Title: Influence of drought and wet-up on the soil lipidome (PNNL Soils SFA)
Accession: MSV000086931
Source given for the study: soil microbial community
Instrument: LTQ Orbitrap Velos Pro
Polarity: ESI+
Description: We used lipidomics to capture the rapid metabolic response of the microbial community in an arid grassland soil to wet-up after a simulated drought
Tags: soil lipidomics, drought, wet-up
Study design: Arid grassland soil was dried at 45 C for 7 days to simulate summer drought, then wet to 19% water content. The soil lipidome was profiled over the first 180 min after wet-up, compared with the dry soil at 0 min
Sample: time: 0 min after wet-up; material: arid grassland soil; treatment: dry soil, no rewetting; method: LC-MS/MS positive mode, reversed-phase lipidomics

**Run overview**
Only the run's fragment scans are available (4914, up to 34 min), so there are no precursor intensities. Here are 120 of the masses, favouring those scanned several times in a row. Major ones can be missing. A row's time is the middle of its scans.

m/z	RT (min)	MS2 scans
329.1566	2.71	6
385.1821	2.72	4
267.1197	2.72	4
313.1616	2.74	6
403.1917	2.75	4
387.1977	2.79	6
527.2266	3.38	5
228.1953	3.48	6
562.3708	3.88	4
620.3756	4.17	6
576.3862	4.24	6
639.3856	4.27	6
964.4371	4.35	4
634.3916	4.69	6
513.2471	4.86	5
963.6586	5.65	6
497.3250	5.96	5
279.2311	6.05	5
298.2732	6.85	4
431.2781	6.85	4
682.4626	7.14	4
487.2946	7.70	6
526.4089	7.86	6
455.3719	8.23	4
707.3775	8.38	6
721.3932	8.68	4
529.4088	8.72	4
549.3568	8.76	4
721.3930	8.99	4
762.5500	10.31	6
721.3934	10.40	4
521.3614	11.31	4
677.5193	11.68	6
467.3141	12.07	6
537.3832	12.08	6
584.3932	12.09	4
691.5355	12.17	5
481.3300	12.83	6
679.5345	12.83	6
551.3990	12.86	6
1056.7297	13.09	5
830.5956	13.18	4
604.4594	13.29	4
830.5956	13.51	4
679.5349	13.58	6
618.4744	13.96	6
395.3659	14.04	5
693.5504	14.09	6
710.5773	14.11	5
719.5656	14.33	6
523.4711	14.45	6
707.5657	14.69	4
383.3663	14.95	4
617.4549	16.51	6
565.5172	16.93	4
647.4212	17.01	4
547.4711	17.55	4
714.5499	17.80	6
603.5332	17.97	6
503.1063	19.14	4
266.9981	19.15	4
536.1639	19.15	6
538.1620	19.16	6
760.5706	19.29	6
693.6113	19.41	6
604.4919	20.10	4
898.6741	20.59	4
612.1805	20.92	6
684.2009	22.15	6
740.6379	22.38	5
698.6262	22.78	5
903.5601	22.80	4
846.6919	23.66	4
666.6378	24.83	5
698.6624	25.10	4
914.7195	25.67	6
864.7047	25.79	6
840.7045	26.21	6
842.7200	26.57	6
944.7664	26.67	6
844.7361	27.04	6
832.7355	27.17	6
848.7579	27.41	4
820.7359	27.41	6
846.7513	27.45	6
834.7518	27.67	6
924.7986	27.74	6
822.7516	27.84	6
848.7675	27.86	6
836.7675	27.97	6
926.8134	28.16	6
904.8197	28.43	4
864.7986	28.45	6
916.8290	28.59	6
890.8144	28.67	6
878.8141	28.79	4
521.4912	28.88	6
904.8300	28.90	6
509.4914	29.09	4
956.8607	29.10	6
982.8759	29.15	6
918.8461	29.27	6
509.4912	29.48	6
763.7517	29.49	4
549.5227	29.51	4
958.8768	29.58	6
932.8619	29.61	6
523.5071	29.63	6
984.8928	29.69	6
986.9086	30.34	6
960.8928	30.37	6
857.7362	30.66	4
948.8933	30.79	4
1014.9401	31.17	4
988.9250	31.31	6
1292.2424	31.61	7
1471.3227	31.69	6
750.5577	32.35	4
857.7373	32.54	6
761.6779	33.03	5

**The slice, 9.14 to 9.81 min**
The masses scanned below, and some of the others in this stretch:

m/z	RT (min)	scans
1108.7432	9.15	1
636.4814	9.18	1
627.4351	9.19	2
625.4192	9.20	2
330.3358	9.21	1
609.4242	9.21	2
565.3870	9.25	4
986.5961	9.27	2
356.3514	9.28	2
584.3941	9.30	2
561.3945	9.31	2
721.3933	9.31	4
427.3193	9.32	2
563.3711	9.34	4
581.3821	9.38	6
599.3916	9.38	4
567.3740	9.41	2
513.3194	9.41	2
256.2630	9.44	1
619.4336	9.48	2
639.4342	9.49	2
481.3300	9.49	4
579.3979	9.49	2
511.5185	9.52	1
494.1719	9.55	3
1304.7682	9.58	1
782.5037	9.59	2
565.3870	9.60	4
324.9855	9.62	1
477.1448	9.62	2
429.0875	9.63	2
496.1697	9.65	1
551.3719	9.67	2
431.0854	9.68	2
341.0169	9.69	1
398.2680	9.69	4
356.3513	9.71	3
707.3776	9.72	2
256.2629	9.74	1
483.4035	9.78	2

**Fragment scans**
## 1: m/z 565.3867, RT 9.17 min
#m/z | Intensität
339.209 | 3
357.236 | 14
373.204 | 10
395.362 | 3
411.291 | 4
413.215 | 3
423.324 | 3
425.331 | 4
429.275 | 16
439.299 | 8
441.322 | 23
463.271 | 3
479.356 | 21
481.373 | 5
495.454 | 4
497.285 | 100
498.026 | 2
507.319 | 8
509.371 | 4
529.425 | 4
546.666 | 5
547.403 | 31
Best ion formula, uncertain: C36H53O5+. This scan alone may not settle the call. Much of the strong signal is not assigned to this ion.

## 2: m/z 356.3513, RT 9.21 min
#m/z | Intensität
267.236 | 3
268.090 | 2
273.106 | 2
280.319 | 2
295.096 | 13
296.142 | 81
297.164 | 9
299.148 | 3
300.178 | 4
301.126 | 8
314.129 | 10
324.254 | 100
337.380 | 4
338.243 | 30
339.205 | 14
Best ion formula, uncertain: C22H46NO2+. Much of the strong signal is not assigned to this ion.

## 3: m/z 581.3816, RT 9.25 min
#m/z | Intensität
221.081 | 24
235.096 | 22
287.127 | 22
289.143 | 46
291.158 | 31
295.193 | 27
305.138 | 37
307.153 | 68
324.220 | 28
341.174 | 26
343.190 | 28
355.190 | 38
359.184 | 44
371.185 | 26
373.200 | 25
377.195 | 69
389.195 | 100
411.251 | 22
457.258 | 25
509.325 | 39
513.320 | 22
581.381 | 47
Best ion formula, uncertain: C36H53O6+. Confidence 0.88.

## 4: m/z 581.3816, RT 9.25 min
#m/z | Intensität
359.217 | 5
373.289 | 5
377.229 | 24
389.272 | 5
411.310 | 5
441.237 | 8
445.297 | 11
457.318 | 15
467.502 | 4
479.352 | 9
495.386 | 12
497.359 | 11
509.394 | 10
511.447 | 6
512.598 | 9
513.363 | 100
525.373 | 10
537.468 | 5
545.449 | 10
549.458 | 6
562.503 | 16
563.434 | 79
Best ion formula, uncertain: C36H53O6+. This scan alone may not settle the call. Much of the strong signal is not assigned to this ion.

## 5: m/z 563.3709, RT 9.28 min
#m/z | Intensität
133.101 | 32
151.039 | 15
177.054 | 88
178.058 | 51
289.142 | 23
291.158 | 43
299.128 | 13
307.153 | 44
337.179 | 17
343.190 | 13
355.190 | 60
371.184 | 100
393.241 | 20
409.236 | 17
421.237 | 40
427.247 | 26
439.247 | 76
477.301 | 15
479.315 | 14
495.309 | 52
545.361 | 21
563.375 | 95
Best ion formula, uncertain: C36H51O5+. Confidence 0.53.

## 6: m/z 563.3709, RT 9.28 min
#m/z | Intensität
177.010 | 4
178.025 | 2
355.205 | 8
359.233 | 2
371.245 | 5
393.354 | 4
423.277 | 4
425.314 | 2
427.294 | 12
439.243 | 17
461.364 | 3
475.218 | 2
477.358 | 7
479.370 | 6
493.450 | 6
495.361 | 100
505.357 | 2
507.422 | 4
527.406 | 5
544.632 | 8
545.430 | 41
Best ion formula, uncertain: C36H51O5+. Another ion of the same compound would help confirm this.

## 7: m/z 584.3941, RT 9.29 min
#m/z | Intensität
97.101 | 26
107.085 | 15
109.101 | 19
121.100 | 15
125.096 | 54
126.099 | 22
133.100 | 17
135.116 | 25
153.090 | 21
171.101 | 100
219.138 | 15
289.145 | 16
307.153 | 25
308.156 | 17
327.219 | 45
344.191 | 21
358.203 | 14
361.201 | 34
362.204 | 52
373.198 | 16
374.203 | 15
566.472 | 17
By mass alone: 171.101 C9H15O3+, 135.116 C10H15+, 109.101 C8H13+, 107.085 C8H11+, 97.101 C7H13+.

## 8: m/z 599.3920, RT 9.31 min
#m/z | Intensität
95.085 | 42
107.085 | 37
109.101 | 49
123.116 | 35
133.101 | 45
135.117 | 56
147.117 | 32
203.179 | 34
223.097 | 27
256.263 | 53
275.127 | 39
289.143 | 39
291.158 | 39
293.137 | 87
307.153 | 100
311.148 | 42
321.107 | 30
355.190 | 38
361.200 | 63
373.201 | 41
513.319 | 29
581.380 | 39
Ion C36H55O7+, likely [M+H]+ of C36H54O7; structure open. Confidence 0.89. Class: Prenol lipids.

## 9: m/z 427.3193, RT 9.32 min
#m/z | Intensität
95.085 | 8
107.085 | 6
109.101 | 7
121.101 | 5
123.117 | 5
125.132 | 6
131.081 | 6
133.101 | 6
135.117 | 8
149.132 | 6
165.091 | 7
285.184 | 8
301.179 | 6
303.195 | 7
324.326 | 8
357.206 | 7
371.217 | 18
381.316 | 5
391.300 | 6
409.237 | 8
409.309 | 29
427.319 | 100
The ion is C28H43O3+. Confidence 0.99.
Candidates for C28H42O3 [M+H]+, with the chance of each: 5,8-Epidioxyergosta-6,9(11),22-trien-3-ol, CC(C)C(C)C=CC(C)C1CCC2C34C=CC5(CC(O)CCC5(C)C3=CCC12C)OO4 0.16; something else 0.84

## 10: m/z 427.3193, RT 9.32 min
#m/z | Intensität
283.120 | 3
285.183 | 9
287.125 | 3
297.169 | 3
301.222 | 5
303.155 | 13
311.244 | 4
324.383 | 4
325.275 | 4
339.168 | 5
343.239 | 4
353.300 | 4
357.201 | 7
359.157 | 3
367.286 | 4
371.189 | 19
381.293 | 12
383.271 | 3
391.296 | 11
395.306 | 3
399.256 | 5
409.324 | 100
The ion is C28H43O3+. This scan alone may not settle the call. Much of the strong signal is not assigned to this ion.

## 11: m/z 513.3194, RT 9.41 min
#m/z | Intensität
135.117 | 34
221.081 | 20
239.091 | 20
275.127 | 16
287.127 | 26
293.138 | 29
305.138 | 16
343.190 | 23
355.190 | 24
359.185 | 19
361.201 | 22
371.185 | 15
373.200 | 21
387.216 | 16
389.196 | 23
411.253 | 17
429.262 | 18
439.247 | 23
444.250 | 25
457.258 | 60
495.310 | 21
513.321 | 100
The ion is C31H45O6+. Confidence 0.99.

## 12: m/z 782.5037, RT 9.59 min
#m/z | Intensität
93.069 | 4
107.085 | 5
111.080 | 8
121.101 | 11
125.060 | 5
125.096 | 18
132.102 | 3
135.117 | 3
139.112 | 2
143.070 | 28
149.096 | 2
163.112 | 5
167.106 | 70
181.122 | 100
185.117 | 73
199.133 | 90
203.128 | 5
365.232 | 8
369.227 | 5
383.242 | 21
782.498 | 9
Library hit: Dinactin; C42H68O12; [M+NH4]+; CCC1CC2CCC(O2)C(C)C(=O)OC(C)CC2CCC(O2)C(C)C(=O)OC(CC)CC2CCC(O2)C(C)C(=O)OC(C)CC2CCC(O2)C(C)C(=O)O1. Belongs to Phenylpropanoids and polyketides > Macrolides and analogues.

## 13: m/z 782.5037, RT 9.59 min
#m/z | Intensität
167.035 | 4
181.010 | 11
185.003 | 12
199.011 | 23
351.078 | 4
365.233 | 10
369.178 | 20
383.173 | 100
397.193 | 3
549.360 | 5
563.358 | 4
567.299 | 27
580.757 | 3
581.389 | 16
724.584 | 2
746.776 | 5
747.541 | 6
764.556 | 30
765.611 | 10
The ion is C42H72NO12+. Confidence 0.98. Class: Macrolides and analogues. This scan alone may not settle the call.

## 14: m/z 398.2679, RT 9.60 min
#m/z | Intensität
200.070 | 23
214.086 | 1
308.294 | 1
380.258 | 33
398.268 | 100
Ion C25H36NO3+, likely [M+H]+ of C25H35NO3; structure open. Confidence 0.98.

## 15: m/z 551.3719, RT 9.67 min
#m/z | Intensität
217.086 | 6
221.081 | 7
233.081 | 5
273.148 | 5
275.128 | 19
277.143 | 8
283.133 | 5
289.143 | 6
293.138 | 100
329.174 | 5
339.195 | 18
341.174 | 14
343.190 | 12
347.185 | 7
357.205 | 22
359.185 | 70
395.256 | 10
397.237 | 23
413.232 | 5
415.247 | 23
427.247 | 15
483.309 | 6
Best ion formula, uncertain: C35H51O5+. Confidence 0.76. Class: Prenol lipids.

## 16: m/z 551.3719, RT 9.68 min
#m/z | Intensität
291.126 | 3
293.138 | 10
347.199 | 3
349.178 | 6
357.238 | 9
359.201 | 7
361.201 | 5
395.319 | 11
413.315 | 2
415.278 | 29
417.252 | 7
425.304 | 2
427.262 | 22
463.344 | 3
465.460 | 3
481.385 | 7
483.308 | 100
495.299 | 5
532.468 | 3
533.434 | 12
Losses from the precursor: C5H8 to 483.308. Best ion formula, uncertain: C35H51O5+. This scan alone may not settle the call. Confidence 0.75.

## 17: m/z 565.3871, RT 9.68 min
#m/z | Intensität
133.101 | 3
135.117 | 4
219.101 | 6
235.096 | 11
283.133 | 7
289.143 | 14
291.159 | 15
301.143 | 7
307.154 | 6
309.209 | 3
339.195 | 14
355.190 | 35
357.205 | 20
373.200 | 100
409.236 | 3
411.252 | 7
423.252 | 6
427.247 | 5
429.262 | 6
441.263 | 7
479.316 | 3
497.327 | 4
Best ion formula, uncertain: C36H53O5+. Confidence 0.88. Class: Prenol lipids.

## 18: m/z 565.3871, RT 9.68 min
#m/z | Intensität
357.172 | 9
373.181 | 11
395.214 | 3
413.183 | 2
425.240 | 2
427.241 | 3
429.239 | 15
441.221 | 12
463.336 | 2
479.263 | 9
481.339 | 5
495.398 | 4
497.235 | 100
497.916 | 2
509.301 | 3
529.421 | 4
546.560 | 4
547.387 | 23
Best ion formula, uncertain: C36H53O5+. This scan alone may not settle the call. Much of the strong signal is not assigned to this ion.

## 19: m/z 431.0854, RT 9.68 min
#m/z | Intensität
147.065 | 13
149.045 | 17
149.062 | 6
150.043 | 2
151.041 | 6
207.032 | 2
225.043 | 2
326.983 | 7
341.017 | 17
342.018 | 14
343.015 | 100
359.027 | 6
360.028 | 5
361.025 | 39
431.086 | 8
Reads as metal adduct ion. Confidence 0.54.

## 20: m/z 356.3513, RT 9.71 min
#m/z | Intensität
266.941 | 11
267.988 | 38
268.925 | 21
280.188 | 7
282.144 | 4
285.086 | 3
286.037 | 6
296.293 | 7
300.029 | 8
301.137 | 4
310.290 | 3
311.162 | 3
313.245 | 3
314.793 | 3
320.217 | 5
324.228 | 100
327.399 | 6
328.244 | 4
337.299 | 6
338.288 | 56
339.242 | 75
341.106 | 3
Best ion formula, uncertain: C22H46NO2+.

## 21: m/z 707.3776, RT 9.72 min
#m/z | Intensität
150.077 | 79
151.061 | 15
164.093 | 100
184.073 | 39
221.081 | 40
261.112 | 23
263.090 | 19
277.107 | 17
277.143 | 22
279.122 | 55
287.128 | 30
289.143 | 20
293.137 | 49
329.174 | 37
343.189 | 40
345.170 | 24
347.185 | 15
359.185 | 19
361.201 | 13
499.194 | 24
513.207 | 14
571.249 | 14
By mass alone: 164.093 C7H10N5+, 150.077 C6H8N5+.

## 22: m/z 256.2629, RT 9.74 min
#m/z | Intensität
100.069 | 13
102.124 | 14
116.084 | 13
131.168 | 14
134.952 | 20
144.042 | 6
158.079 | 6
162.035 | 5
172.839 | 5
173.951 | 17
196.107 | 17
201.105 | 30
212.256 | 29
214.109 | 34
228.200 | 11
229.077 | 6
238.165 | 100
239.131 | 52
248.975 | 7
Best ion formula, uncertain: C16H34NO+. This scan alone may not settle the call. Much of the strong signal is not assigned to this ion.

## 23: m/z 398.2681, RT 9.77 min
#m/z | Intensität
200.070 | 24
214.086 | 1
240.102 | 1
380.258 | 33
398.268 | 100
Ion C25H36NO3+, likely [M+H]+ of C25H35NO3; structure open. Confidence 0.98.

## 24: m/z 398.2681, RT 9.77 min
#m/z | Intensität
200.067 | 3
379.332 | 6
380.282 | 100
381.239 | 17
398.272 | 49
Best ion formula, uncertain: C25H36NO3+. This scan alone may not settle the call. Much of the strong signal is not assigned to this ion.

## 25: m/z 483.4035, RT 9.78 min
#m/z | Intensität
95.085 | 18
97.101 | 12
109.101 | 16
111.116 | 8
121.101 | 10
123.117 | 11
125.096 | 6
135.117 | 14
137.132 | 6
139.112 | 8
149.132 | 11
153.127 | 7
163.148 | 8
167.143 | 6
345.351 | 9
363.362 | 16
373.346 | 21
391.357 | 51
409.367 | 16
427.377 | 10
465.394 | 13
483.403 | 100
Losses from the precursor: H2O to 465.394. Best ion formula, uncertain: C29H55O5+. Confidence 0.69.
Candidates for C29H54O5 [M+H]+, with the chance of each: O=C1CCCCCCCCCCCCCCCCCCCCCCCCC(=O)OC(CO)CO1 (in silico) 0.15; something else 0.85

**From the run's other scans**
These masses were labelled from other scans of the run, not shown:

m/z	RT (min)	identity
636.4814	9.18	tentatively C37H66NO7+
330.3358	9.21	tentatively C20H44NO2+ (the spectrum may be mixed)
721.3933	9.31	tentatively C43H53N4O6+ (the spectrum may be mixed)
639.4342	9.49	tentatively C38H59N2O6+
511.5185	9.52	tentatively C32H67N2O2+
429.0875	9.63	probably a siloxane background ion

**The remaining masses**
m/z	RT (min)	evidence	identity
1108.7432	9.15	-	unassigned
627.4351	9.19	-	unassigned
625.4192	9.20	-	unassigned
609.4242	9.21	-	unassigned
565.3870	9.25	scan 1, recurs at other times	tentatively C36H53O5+ (the spectrum may be mixed) (perhaps background, or a peak's tail)
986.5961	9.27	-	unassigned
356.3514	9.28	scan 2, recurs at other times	tentatively C22H46NO2+ (the spectrum may be mixed) (perhaps background, or a peak's tail)
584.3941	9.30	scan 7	unassigned
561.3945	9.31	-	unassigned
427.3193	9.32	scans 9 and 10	C28H43O3+
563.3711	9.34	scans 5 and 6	tentatively C36H51O5+
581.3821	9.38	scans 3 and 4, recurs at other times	tentatively C36H53O6+ (perhaps background, or a peak's tail)
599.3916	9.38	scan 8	probably C36H54O7 [M+H]+
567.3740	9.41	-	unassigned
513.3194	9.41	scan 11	C31H45O6+
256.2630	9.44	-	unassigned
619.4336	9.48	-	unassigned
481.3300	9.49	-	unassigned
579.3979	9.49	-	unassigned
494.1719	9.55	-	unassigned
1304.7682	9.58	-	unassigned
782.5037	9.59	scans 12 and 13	putatively Dinactin, C42H68O12 [M+NH4]+
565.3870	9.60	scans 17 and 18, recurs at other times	tentatively C36H53O5+ (perhaps background, or a peak's tail)
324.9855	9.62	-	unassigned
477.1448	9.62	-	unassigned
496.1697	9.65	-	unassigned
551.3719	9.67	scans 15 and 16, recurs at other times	tentatively C35H51O5+ (perhaps background, or a peak's tail)
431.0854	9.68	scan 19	probably a metal adduct ion
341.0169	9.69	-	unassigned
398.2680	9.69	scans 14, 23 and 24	probably C25H35NO3 [M+H]+
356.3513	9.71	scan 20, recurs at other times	tentatively C22H46NO2+ (perhaps background, or a peak's tail)
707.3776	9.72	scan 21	unassigned
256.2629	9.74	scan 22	tentatively C16H34NO+ (the spectrum may be mixed)
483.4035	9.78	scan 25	tentatively C29H55O5+